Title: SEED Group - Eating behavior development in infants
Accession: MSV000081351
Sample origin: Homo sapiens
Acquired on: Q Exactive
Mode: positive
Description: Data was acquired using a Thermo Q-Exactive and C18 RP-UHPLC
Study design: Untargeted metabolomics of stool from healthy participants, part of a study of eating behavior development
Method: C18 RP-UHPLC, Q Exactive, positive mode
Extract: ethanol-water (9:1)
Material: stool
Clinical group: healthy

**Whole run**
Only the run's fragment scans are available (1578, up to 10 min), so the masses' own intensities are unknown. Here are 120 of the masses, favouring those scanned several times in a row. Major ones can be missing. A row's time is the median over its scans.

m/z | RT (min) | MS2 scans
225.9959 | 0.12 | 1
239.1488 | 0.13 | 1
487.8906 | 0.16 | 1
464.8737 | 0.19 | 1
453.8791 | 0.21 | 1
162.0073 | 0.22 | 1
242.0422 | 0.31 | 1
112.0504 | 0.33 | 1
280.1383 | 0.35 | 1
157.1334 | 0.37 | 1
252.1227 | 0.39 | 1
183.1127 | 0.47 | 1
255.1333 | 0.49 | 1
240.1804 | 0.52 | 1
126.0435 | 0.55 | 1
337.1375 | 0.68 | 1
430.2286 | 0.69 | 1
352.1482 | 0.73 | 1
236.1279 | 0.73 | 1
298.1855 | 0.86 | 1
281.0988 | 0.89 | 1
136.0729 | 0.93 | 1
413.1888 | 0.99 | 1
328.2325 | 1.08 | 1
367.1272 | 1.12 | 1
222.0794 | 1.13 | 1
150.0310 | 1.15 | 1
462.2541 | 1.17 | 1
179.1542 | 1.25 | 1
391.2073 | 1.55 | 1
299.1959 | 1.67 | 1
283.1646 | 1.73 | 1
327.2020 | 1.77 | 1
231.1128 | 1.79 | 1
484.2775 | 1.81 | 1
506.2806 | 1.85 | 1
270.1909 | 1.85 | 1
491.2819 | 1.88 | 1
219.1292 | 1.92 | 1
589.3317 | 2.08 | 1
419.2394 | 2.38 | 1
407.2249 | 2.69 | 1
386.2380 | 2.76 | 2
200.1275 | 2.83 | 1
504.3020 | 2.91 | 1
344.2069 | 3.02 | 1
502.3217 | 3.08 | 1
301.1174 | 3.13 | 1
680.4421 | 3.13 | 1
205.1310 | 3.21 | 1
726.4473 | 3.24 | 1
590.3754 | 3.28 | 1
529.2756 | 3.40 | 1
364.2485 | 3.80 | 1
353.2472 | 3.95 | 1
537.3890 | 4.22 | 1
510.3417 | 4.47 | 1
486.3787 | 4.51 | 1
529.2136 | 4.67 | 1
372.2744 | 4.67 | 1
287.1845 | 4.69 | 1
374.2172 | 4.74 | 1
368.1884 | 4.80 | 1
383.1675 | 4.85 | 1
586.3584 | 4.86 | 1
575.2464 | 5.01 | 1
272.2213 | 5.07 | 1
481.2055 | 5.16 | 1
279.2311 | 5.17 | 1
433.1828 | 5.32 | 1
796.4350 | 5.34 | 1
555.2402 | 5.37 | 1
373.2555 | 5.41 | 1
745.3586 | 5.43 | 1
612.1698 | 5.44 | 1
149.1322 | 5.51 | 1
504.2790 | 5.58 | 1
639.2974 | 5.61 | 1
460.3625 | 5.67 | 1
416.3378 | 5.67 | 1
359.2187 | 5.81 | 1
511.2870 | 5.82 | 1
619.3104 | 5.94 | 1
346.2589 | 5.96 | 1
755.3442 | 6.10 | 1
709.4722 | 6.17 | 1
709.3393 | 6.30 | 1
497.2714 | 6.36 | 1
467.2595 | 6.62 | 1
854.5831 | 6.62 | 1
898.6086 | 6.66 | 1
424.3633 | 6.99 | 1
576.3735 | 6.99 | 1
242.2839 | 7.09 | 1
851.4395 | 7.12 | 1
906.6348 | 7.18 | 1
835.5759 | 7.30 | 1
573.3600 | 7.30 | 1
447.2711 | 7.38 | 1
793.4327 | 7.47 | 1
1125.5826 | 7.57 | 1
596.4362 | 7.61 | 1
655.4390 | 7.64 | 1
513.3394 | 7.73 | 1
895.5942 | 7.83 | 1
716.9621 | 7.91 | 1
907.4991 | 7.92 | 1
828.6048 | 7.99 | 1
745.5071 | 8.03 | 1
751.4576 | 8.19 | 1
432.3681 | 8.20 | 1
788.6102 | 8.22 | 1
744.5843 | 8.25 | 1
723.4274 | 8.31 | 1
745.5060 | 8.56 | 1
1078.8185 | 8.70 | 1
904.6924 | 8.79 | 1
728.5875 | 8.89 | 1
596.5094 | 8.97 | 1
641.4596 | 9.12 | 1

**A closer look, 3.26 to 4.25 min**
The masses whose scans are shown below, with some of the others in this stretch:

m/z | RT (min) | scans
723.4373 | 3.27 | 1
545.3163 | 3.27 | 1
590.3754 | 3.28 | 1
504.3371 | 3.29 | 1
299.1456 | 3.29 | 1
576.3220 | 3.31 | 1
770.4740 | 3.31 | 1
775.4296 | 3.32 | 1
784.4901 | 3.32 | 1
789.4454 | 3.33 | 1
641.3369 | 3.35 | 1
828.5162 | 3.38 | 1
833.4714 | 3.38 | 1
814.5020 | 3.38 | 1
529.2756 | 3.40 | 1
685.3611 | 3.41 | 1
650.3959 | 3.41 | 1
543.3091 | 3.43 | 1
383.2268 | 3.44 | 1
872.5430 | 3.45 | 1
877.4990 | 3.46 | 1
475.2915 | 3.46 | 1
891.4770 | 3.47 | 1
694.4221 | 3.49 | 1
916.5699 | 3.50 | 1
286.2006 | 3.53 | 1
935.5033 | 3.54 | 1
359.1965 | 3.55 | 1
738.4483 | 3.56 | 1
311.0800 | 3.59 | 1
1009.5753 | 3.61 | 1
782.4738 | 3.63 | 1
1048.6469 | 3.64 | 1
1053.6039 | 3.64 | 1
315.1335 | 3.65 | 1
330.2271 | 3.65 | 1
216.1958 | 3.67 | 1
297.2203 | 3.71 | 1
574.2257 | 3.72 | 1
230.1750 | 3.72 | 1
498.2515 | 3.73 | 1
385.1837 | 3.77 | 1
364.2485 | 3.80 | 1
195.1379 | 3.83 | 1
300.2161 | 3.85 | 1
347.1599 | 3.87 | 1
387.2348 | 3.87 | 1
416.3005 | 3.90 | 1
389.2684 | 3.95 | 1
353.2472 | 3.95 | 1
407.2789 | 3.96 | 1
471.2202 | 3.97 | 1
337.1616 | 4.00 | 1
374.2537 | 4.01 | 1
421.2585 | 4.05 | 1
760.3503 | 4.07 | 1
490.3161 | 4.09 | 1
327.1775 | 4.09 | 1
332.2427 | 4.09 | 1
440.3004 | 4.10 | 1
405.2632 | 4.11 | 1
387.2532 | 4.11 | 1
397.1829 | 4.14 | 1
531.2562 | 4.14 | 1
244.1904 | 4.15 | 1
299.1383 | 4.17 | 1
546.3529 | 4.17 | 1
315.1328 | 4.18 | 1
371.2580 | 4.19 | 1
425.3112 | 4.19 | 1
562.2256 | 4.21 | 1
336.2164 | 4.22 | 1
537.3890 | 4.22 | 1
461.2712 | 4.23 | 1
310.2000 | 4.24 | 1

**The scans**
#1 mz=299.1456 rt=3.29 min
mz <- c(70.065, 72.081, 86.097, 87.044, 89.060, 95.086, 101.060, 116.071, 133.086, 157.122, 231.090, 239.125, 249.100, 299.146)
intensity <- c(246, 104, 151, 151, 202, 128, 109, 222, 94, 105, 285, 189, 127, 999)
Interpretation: Precursor loses C2H4O2 to 239.125. Low-mass fragments fit 157.122 C9H17O2+, 116.071 C5H10NO2+, 101.060 C5H9O2+, 95.086 C7H11+, 89.060 C4H9O2+, 87.044 C4H7O2+, 86.097 C5H12N+, 72.081 C4H10N+, 70.065 C4H8N+. Possible markers: 89.060 (polyethylene glycol unit), 86.097 (leucine or isoleucine immonium), 70.065 (proline immonium). No confident formula. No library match.

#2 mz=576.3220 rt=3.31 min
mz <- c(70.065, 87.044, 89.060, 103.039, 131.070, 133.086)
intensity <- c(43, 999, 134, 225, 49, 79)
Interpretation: [M+NH4]+ of C24H46O14; best candidate, uncertain: CC(=O)OCCOCCOCCOCCOCCOCCOCCOCCOCCOCCOCC(=O)O. (p = 0.51).
Fragment ions: 131.070: C6H11O3+; 103.039: C4H7O3+; 89.060: C4H9O2+; 87.044: C4H7O2+
Possible structures for C24H46O14 [M+NH4]+ (probability): CC(=O)OCCOCCOCCOCCOCCOCCOCCOCCOCCOCCOCC(=O)O (51%); O=CCOCCOCCOCCOCCOCCOCCOCCOCCOCCOCCOCC(=O)O (6%); not listed (43%)

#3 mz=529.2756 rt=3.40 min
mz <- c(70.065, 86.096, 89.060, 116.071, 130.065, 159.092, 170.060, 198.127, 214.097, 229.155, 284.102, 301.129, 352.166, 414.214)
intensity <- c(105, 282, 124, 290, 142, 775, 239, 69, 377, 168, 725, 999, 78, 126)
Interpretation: Likely formula C26H36N6O6 ([M+H]+, ion C26H37N6O6+). (p = 0.71).
Fragment ions: 414.214: C21H28N5O4+; 352.166: C20H22N3O3+; 301.129: C15H17N4O3+; 284.102: C15H14N3O3+; 229.155: C11H21N2O3+; 214.097: C12H12N3O+; 198.127: C14H16N+; 170.060: C11H8NO+; 159.092: C10H11N2+; 130.065: C9H8N+; 116.071: C5H10NO2+; 86.096: C5H12N+; 70.065: C4H8N+

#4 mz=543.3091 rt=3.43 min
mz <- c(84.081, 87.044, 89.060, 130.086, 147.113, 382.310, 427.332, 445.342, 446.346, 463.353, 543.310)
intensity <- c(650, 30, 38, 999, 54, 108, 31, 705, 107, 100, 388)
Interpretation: Tentative composition C27H47N2O7S+. This ion alone may not settle the call. (p = 0.58).
Fragment ions: 543.310: C27H47N2O7S+ (precursor); 463.353: C27H47N2O4+; 445.342: C27H45N2O3+; 382.310: C26H40NO+; 147.113: C6H15N2O2+; 130.086: C6H12NO2+; 84.081: C5H10N+

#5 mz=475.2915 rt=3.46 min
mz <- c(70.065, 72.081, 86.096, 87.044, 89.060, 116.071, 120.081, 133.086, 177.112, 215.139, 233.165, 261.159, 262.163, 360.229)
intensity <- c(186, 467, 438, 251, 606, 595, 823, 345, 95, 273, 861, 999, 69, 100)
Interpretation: Likely formula C25H38N4O5 ([M+H]+, ion C25H39N4O5+). (p = 0.79).
Fragment ions: 360.229: C20H30N3O3+; 261.159: C15H21N2O2+; 233.165: C14H21N2O+; 215.139: C10H19N2O3+; 120.081: C8H10N+; 116.071: C5H10NO2+; 87.044: C4H7O2+; 86.096: C5H12N+; 72.081: C4H10N+; 70.065: C4H8N+

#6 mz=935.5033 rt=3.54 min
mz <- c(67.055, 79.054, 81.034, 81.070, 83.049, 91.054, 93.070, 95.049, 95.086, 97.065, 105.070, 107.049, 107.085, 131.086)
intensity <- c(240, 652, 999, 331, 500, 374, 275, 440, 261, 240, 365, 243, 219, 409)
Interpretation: Tentative composition C42H72N8NaO14+. This ion alone may not settle the call. (p = 0.64).
Fragment ions: 131.086: C10H11+; 107.085: C8H11+; 107.049: C7H7O+; 105.070: C8H9+; 97.065: C6H9O+; 95.086: C7H11+; 95.049: C6H7O+; 93.070: C7H9+; 91.054: C7H7+; 83.049: C5H7O+; 81.070: C6H9+; 81.034: C5H5O+; 79.054: C6H7+; 67.055: C5H7+

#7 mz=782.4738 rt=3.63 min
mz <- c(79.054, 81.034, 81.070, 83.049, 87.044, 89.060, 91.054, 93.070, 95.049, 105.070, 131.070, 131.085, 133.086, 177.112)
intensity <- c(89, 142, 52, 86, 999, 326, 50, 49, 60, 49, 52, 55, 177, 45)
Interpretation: Low-mass fragments fit 131.085 C10H11+, 131.070 C6H11O3+, 95.049 C6H7O+, 89.060 C4H9O2+, 87.044 C4H7O2+, 83.049 C5H7O+, 81.070 C6H9+, 81.034 C5H5O+, 79.054 C6H7+. Possible markers: 89.060 (polyethylene glycol unit). No confident formula. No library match.

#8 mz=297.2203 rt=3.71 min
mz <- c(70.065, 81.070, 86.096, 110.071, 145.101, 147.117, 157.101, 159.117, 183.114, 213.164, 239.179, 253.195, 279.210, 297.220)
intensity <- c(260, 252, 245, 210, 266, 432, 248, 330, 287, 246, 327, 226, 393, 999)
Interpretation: Precursor loses H2O to 279.210. Low-mass fragments fit 159.117 C12H15+, 157.101 C12H13+, 147.117 C11H15+, 145.101 C11H13+, 86.096 C5H12N+, 81.070 C6H9+, 70.065 C4H8N+. Possible markers: 86.096 (leucine or isoleucine immonium), 70.065 (proline immonium). No confident formula. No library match.

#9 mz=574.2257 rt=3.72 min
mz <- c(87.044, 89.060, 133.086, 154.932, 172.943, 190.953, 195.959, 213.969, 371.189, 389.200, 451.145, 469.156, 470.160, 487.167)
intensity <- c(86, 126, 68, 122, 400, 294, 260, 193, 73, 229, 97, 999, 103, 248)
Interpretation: Low-mass fragments fit 89.060 C4H9O2+, 87.044 C4H7O2+. No confident formula. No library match.

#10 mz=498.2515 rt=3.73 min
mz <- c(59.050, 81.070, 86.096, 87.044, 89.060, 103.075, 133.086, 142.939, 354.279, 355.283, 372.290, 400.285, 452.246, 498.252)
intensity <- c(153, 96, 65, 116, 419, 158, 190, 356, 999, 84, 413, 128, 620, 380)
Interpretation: Precursor loses CH2O2 to 452.246. Formula candidates: C25H40NO7S+ 0.84. Under C25H40NO7S+: assigned product ions: 452.246 C24H38NO5S+, 400.285 C25H38NO3+, 372.290 C24H38NO2+, 354.279 C24H36NO+, 103.075 C5H11O2+, 87.044 C4H7O2+, 86.096 C5H12N+, 81.070 C6H9+, 59.050 C3H7O+. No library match.

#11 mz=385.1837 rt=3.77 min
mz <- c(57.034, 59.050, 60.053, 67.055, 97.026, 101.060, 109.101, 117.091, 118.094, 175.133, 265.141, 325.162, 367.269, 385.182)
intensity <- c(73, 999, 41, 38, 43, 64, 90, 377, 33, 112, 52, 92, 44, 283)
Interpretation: Low-mass fragments fit 117.091 C6H13O2+, 109.101 C8H13+, 101.060 C5H9O2+, 59.050 C3H7O+, 57.034 C3H5O+. No confident formula. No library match.

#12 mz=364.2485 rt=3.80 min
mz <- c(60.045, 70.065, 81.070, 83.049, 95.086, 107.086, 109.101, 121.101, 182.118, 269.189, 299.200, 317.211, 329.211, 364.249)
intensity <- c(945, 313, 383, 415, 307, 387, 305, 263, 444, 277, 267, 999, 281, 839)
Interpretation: Composition C21H34NO4+; not identified further. (p = 0.96).
Fragment ions: 364.249: C21H34NO4+ (precursor); 329.211: C21H29O3+; 317.211: C20H29O3+; 299.200: C20H27O2+; 269.189: C19H25O+; 182.118: C10H16NO2+; 121.101: C9H13+; 109.101: C8H13+; 107.086: C8H11+; 95.086: C7H11+; 83.049: C5H7O+; 81.070: C6H9+; 70.065: C4H8N+; 60.045: C2H6NO+

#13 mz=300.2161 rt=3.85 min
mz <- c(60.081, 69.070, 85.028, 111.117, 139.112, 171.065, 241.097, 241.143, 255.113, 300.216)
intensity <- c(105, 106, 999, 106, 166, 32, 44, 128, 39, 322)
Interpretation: Level 3: CAR 9:1 | C16H29NO4 | [M+H]+.
Fragment ions: 300.216: C16H30NO4+ (precursor); 241.143: C13H21O4+; 139.112: C9H15O+; 111.117: C8H15+; 85.028: C4H5O2+; 69.070: C5H9+; 60.081: C3H10N+

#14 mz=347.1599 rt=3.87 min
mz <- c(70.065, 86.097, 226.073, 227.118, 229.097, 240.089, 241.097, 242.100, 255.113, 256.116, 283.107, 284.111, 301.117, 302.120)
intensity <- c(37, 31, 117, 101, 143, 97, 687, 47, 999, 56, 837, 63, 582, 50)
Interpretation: Likely formula C18H22N2O5 ([M+H]+, ion C18H23N2O5+). (p = 0.96).
Fragment ions: 301.117: C16H17N2O4+; 283.107: C16H15N2O3+; 255.113: C15H15N2O2+; 241.097: C14H13N2O2+; 229.097: C13H13N2O2+; 227.118: C14H15N2O+; 226.073: C13H10N2O2+•

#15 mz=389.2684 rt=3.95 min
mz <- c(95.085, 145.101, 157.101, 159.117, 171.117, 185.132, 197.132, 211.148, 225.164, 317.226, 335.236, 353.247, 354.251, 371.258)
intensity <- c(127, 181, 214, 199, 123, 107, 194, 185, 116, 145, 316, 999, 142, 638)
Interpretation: 3alpha,6beta,7beta,12alpha-Tetrahydroxy-5beta-cholan-24-oic Acid, C24H40O6, [M+H-2H2O]+, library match (level 2). SMILES CC(CCC(=O)O)C1CCC2C3C(O)C(O)C4CC(O)CCC4(C)C3CC(O)C12C The spectrum does not separate it from 1beta-Hydroxycholic acid (CC(CCC(=O)O)C1CCC2C3C(O)CC4CC(O)CC(O)C4(C)C3CC(O)C12C).
Fragment ions: 371.258: C24H35O3+; 353.247: C24H33O2+; 335.236: C24H31O+; 317.226: C24H29+; 225.164: C17H21+; 211.148: C16H19+; 197.132: C15H17+; 185.132: C14H17+; 171.117: C13H15+; 159.117: C12H15+; 157.101: C12H13+; 145.101: C11H13+; 95.085: C7H11+

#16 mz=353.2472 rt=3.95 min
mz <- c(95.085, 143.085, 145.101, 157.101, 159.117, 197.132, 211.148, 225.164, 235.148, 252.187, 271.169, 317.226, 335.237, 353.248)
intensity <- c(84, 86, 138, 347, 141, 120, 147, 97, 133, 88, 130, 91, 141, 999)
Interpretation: Composition C24H33O2+; not identified further. May be an in-source fragment. (p = 0.99).
Fragment ions: 353.248: C24H33O2+ (precursor); 335.237: C24H31O+; 317.226: C24H29+; 271.169: C18H23O2+; 252.187: C19H24+•; 235.148: C18H19+; 225.164: C17H21+; 211.148: C16H19+; 197.132: C15H17+; 159.117: C12H15+; 157.101: C12H13+; 145.101: C11H13+; 143.085: C11H11+; 95.085: C7H11+

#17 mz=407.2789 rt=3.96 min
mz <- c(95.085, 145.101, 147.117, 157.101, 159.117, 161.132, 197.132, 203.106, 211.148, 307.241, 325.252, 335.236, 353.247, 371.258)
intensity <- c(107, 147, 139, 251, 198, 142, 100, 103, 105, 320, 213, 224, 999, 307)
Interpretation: Appears at about the same time as scan 15, and the two masses fit one molecule, C24H40O6, as [M+H-2H2O]+ there and [M+H-H2O]+ here. Without that clue: C24H38O5, seen as [M+H]+. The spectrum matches 3-alpha-7-beta-12-keto, CC(CCC(=O)O)C1CCC2C3C(O)CC4CC(O)CCC4(C)C3CC(=O)C12C (MSI level 2).
Fragment ions: 371.258: C24H35O3+; 353.247: C24H33O2+; 335.236: C24H31O+; 325.252: C23H33O+; 307.241: C23H31+; 211.148: C16H19+; 197.132: C15H17+; 161.132: C12H17+; 159.117: C12H15+; 157.101: C12H13+; 147.117: C11H15+; 145.101: C11H13+; 95.085: C7H11+

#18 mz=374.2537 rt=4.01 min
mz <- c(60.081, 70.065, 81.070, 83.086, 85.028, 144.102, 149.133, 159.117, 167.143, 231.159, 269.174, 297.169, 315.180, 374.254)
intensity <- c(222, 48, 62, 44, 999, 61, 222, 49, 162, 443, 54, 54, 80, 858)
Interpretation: acylcarnitine; CAR 12:1;O2; C19H35NO6; [M+H]+.
Fragment ions: 374.254: C19H36NO6+ (precursor); 315.180: C16H27O6+; 297.169: C16H25O5+; 269.174: C15H25O4+; 231.159: C12H23O4+; 167.143: C11H19O+; 159.117: C12H15+; 149.133: C11H17+; 144.102: C7H14NO2+; 85.028: C4H5O2+; 83.086: C6H11+; 81.070: C6H9+; 70.065: C4H8N+; 60.081: C3H10N+

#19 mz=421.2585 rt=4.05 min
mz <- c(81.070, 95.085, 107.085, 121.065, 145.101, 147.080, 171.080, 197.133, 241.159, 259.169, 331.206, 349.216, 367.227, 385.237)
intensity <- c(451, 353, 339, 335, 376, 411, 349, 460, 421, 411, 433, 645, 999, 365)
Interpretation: Likely formula C24H36O6 ([M+H]+, ion C24H37O6+). (p = 0.94).
Fragment ions: 385.237: C24H33O4+; 367.227: C24H31O3+; 349.216: C24H29O2+; 331.206: C24H27O+; 259.169: C17H23O2+; 241.159: C17H21O+; 197.133: C15H17+; 171.080: C12H11O+; 147.080: C10H11O+; 145.101: C11H13+; 121.065: C8H9O+; 107.085: C8H11+; 95.085: C7H11+; 81.070: C6H9+

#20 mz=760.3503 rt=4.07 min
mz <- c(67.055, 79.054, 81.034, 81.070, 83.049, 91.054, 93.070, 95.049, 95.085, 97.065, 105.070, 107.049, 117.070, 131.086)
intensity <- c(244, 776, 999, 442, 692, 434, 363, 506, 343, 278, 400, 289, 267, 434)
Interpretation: Low-mass fragments fit 131.086 C10H11+, 117.070 C9H9+, 107.049 C7H7O+, 105.070 C8H9+, 97.065 C6H9O+, 95.085 C7H11+, 95.049 C6H7O+, 93.070 C7H9+, 91.054 C7H7+, 83.049 C5H7O+, 81.070 C6H9+, 81.034 C5H5O+, 79.054 C6H7+, 67.055 C5H7+. Possible markers: 91.054 (benzyl or tropylium). No confident formula. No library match.

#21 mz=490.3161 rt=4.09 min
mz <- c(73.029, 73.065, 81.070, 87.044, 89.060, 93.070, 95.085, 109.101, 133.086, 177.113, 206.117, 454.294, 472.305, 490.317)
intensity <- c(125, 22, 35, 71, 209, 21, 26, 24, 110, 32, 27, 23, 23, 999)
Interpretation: Composition C28H44NO6+; not identified further. (p = 0.98).
Fragment ions: 490.317: C28H44NO6+ (precursor); 472.305: C28H42NO5+; 454.294: C28H40NO4+; 206.117: C12H16NO2+; 109.101: C8H13+; 95.085: C7H11+; 93.070: C7H9+; 87.044: C4H7O2+; 81.070: C6H9+; 73.065: C4H9O+; 73.029: C3H5O2+

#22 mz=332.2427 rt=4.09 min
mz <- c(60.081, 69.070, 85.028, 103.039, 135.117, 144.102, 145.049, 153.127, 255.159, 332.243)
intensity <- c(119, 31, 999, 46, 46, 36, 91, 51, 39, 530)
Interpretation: CAR 10:0;O, C17H33NO5, [M+H]+; acylcarnitine by its class-specific fragments.
Fragment ions: 332.243: C17H34NO5+ (precursor); 153.127: C10H17O+; 145.049: C6H9O4+; 135.117: C10H15+; 103.039: C4H7O3+; 85.028: C4H5O2+; 60.081: C3H10N+

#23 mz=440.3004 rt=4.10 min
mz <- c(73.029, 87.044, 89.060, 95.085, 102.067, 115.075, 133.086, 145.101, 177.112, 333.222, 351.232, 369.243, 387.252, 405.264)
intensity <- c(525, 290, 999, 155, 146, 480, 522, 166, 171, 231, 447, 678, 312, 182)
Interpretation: Tentative composition C24H42NO6+. (p = 0.77).
Fragment ions: 405.264: C24H37O5+; 387.252: C24H35O4+; 369.243: C24H33O3+; 351.232: C24H31O2+; 145.101: C11H13+; 115.075: C6H11O2+; 95.085: C7H11+; 87.044: C4H7O2+; 73.029: C3H5O2+

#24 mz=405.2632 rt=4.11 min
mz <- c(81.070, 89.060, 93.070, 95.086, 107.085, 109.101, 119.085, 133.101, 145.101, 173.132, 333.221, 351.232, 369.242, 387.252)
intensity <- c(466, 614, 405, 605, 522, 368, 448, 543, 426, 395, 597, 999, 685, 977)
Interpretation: Level 4: C24H37O5+.
Fragment ions: 387.252: C24H35O4+; 369.242: C24H33O3+; 351.232: C24H31O2+; 333.221: C24H29O+; 173.132: C13H17+; 145.101: C11H13+; 119.085: C9H11+; 109.101: C8H13+; 107.085: C8H11+; 95.086: C7H11+; 93.070: C7H9+; 81.070: C6H9+

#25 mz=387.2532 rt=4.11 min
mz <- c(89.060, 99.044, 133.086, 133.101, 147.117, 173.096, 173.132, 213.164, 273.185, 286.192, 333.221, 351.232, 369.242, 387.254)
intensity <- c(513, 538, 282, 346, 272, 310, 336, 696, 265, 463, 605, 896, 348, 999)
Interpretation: Composition C24H35O4+; not identified further. (p = 0.98). Class: Steroids and steroid derivatives.
Fragment ions: 387.254: C24H35O4+ (precursor); 369.242: C24H33O3+; 351.232: C24H31O2+; 333.221: C24H29O+; 286.192: C19H26O2+•; 273.185: C18H25O2+; 213.164: C16H21+; 173.132: C13H17+; 173.096: C12H13O+; 147.117: C11H15+; 99.044: C5H7O2+

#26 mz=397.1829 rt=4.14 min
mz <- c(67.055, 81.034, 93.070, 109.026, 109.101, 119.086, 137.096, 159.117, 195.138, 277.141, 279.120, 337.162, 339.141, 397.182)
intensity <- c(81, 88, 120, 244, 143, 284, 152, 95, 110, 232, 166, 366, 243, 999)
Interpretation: Likely formula C18H30O8 ([M+Na]+, ion C18H30NaO8+). (p = 0.99).
Fragment ions: 397.182: C18H30NaO8+ (precursor); 339.141: C15H24NaO7+; 337.162: C16H26NaO6+; 279.120: C13H20NaO5+; 277.141: C14H22NaO4+; 195.138: C12H19O2+; 159.117: C12H15+; 137.096: C9H13O+; 119.086: C9H11+; 109.101: C8H13+; 109.026: C4H6NaO2+; 93.070: C7H9+; 81.034: C5H5O+; 67.055: C5H7+

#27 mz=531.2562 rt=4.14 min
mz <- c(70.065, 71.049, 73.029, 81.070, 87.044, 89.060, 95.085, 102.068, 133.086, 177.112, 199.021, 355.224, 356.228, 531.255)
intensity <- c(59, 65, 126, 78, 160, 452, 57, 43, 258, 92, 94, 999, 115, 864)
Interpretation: Likely formula C27H40O9 ([M+Na]+, ion C27H40NaO9+). (p = 0.93).
Fragment ions: 531.255: C27H40NaO9+ (precursor); 355.224: C21H32NaO3+; 199.021: C6H8NaO6+; 177.112: C8H17O4+; 95.085: C7H11+; 89.060: C4H9O2+; 87.044: C4H7O2+; 81.070: C6H9+; 73.029: C3H5O2+; 71.049: C4H7O+
Possible structures for C27H40O9 [M+Na]+ (probability): CC12CCC(O)CC1=CCC1C2CCC2(C)C(C(=O)COC3OC(C(=O)O)C(O)C(O)C3O)CCC12 (39%); CC(=O)C1(O)CCC2C3CCC4CC(OC5OC(C(=O)O)C(O)C(O)C5O)=CCC4(C)C3CCC21C (4%); not listed (57%)

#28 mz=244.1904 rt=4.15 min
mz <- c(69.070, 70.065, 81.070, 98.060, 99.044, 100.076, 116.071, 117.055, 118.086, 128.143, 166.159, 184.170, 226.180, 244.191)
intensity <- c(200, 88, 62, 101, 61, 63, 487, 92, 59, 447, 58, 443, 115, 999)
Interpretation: Composition C13H26NO3+; not identified further. (p = 0.95).
Fragment ions: 244.191: C13H26NO3+ (precursor); 226.180: C13H24NO2+; 184.170: C11H22NO+; 166.159: C11H20N+; 128.143: C8H18N+; 118.086: C5H12NO2+; 117.055: C5H9O3+; 116.071: C5H10NO2+; 100.076: C5H10NO+; 99.044: C5H7O2+; 98.060: C5H8NO+; 81.070: C6H9+; 70.065: C4H8N+; 69.070: C5H9+

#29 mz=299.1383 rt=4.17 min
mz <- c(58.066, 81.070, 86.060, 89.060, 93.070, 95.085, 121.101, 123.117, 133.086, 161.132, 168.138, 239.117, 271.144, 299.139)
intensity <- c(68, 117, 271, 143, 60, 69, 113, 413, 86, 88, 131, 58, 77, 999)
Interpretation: Tentative composition C17H19N2O3+. This scan alone may not settle the call. (p = 0.84).
Fragment ions: 299.139: C17H19N2O3+ (precursor); 271.144: C16H19N2O2+; 239.117: C15H15N2O+; 123.117: C9H15+; 121.101: C9H13+; 95.085: C7H11+; 93.070: C7H9+; 86.060: C4H8NO+; 81.070: C6H9+; 58.066: C3H8N+

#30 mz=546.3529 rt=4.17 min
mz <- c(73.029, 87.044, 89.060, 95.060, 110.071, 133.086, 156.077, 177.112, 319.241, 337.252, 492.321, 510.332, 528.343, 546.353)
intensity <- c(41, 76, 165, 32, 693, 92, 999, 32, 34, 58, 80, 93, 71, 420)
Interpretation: Likely formula C30H47N3O6 ([M+H]+, ion C30H48N3O6+). (p = 0.96).
Fragment ions: 546.353: C30H48N3O6+ (precursor); 528.343: C30H46N3O5+; 510.332: C30H44N3O4+; 492.321: C30H42N3O3+; 337.252: C24H33O+; 156.077: C6H10N3O2+; 110.071: C5H8N3+; 87.044: C4H7O2+; 73.029: C3H5O2+
Possible structures for C30H47N3O6 [M+H]+ (probability): His-CA, CC(CCC(=O)NC(Cc1cnc[nH]1)C(=O)O)C1CCC2C3C(O)CC4CC(O)CCC4(C)C3CC(O)C12C (14%); His-bMCA, CC(CCC(=O)NC(Cc1cnc[nH]1)C(=O)O)C1CCC2C3C(O)C(O)C4CC(O)CCC4(C)C3CCC12C (in silico) (8%); not listed (78%)

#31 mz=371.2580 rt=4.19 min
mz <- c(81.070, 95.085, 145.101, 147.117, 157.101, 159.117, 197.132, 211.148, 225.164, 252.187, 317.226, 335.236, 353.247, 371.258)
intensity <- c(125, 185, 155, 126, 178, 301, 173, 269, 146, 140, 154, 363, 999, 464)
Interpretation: Composition C24H35O3+; not identified further. (p = 1.00).
Fragment ions: 371.258: C24H35O3+ (precursor); 353.247: C24H33O2+; 335.236: C24H31O+; 317.226: C24H29+; 252.187: C19H24+•; 225.164: C17H21+; 211.148: C16H19+; 197.132: C15H17+; 159.117: C12H15+; 157.101: C12H13+; 147.117: C11H15+; 145.101: C11H13+; 95.085: C7H11+; 81.070: C6H9+

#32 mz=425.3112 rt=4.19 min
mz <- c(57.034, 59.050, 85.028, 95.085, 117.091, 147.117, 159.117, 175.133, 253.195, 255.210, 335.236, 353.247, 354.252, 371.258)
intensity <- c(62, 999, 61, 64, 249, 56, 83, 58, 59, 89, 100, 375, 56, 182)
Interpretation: [M+H]+ of C21H44O8, probably PPG (7), CC(O)COC(C)COC(C)COC(C)COC(C)COC(C)COC(C)CO. (p = 0.74).
Fragment ions: 175.133: C9H19O3+; 159.117: C12H15+; 147.117: C11H15+; 117.091: C6H13O2+; 95.085: C7H11+; 85.028: C4H5O2+; 59.050: C3H7O+; 57.034: C3H5O+
Possible structures for C21H44O8 [M+H]+ (probability): PPG (7), CC(O)COC(C)COC(C)COC(C)COC(C)COC(C)COC(C)CO (74%); not listed (26%)

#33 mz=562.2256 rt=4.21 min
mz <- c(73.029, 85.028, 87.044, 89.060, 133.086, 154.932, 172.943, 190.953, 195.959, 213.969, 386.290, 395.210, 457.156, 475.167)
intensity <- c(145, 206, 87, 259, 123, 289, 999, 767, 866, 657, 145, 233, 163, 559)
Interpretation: Low-mass fragments fit 89.060 C4H9O2+, 87.044 C4H7O2+, 85.028 C4H5O2+, 73.029 C3H5O2+. Possible markers: 89.060 (polyethylene glycol unit). No confident formula. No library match.

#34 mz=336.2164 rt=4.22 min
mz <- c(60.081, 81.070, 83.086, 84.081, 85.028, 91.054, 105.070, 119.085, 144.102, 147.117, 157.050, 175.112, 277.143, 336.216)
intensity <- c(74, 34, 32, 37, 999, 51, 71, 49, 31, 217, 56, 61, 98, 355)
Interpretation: Composition C19H30NO4+; not identified further. (p = 1.00). Class: Fatty Acyls.
Fragment ions: 336.216: C19H30NO4+ (precursor); 277.143: C16H21O4+; 175.112: C12H15O+; 157.050: C7H9O4+; 147.117: C11H15+; 119.085: C9H11+; 105.070: C8H9+; 91.054: C7H7+; 85.028: C4H5O2+; 60.081: C3H10N+

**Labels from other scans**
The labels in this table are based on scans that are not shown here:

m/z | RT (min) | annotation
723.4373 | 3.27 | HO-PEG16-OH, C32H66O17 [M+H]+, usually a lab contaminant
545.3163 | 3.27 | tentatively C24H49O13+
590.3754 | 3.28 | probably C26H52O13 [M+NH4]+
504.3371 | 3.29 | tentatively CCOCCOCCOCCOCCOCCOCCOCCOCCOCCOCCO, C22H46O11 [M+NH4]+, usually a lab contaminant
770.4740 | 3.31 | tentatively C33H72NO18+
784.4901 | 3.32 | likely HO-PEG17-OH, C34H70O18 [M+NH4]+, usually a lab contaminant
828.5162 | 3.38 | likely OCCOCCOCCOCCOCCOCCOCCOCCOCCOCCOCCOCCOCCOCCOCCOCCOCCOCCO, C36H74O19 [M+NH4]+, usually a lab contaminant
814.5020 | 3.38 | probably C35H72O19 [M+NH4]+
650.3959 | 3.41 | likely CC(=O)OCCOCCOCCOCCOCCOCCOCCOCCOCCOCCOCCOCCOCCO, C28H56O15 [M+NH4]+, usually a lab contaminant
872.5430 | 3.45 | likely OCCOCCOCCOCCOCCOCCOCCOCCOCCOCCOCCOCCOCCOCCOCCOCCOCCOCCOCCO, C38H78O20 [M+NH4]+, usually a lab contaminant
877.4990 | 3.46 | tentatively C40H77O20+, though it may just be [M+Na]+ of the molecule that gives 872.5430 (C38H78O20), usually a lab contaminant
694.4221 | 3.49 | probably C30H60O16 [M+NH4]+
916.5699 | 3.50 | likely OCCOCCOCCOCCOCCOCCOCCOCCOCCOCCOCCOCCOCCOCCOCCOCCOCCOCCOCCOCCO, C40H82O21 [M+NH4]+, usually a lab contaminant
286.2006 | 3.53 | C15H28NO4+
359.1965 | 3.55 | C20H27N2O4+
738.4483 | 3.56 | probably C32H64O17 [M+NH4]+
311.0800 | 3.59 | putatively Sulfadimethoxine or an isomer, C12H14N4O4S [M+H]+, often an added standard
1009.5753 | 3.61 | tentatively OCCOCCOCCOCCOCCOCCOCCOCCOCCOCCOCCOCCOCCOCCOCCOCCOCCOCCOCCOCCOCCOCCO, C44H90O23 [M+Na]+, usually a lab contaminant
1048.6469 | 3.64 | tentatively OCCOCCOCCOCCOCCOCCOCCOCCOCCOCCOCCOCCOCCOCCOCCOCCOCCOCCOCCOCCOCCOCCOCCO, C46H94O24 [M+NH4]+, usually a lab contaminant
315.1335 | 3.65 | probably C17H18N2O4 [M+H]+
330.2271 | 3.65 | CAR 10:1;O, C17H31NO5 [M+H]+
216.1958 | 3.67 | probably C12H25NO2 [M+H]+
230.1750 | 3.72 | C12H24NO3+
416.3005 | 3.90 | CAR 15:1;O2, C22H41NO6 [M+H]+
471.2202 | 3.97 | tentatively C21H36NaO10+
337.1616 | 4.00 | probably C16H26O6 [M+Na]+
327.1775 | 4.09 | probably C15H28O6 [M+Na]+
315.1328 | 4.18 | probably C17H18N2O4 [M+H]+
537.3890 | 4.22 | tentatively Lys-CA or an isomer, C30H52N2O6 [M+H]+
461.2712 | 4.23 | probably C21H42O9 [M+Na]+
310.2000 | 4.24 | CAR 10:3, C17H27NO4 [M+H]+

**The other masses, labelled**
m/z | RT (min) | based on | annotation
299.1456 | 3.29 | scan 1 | unassigned
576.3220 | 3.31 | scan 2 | tentatively CC(=O)OCCOCCOCCOCCOCCOCCOCCOCCOCCOCCOCC(=O)O, C24H46O14 [M+NH4]+, usually a lab contaminant
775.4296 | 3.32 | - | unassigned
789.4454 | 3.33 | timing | probably [M+Na]+ of the molecule that gives 784.4901 (likely HO-PEG17-OH), usually a lab contaminant
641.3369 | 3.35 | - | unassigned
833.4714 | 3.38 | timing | probably [M+Na]+ of the molecule that gives 828.5162 (C36H74O19), usually a lab contaminant
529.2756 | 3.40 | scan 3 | probably C26H36N6O6 [M+H]+
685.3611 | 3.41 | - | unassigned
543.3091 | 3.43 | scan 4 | tentatively C27H47N2O7S+
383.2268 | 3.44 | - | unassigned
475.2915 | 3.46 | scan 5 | probably C25H38N4O5 [M+H]+
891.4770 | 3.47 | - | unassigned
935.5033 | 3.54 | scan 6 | tentatively C42H72N8NaO14+
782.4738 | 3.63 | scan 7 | unassigned
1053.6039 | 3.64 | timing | probably [M+Na]+ of the molecule that gives 1048.6469 (C46H94O24), usually a lab contaminant
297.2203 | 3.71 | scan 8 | unassigned
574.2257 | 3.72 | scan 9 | unassigned
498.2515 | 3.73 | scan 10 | unassigned
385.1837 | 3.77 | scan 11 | unassigned
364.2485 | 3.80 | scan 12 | C21H34NO4+
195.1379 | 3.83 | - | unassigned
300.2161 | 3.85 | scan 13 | CAR 9:1, C16H29NO4 [M+H]+
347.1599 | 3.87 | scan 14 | probably C18H22N2O5 [M+H]+
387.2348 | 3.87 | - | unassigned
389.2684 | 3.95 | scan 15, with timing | putatively 3alpha,6beta,7beta,12alpha-Tetrahydroxy-5beta-cholan-24-oic Acid or an isomer, C24H40O6 [M+H-2H2O]+, though it may just be [M+H-H2O]+ of the molecule that gives 407.2789 (putatively 3-alpha-7-beta-12-keto)
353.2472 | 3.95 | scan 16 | C24H33O2+
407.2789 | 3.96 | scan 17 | putatively 3-alpha-7-beta-12-keto, C24H38O5 [M+H]+
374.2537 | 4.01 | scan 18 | CAR 12:1;O2, C19H35NO6 [M+H]+
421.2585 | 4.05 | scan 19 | probably C24H36O6 [M+H]+
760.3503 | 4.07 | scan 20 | unassigned
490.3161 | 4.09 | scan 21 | C28H44NO6+
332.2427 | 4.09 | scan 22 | CAR 10:0;O, C17H33NO5 [M+H]+
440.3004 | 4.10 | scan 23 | tentatively C24H42NO6+
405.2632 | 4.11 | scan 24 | C24H37O5+
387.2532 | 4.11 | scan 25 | C24H35O4+
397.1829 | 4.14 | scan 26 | probably C18H30O8 [M+Na]+
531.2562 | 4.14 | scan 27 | probably C27H40O9 [M+Na]+
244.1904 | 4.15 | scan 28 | C13H26NO3+
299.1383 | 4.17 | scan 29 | tentatively C17H19N2O3+
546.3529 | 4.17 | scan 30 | probably C30H47N3O6 [M+H]+
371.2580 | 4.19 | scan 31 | C24H35O3+
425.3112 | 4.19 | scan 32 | likely PPG (7), C21H44O8 [M+H]+, usually a lab contaminant
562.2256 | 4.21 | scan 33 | unassigned
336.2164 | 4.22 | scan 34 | C19H30NO4+

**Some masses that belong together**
- At 3.32 min, 2 masses probably come from one molecule, likely HO-PEG17-OH (C34H70O18), usually a lab contaminant: 784.4901 [M+NH4]+ and 789.4454 [M+Na]+.
- At 3.38 min, 2 masses probably come from one molecule, likely OCCOCCOCCOCCOCCOCCOCCOCCOCCOCCOCCOCCOCCOCCOCCOCCOCCOCCO (C36H74O19), usually a lab contaminant: 828.5162 [M+NH4]+ and 833.4714 [M+Na]+.
- At 3.64 min, 2 masses probably come from one molecule, tentatively OCCOCCOCCOCCOCCOCCOCCOCCOCCOCCOCCOCCOCCOCCOCCOCCOCCOCCOCCOCCOCCOCCOCCO (C46H94O24), usually a lab contaminant: 1048.6469 [M+NH4]+ and 1053.6039 [M+Na]+.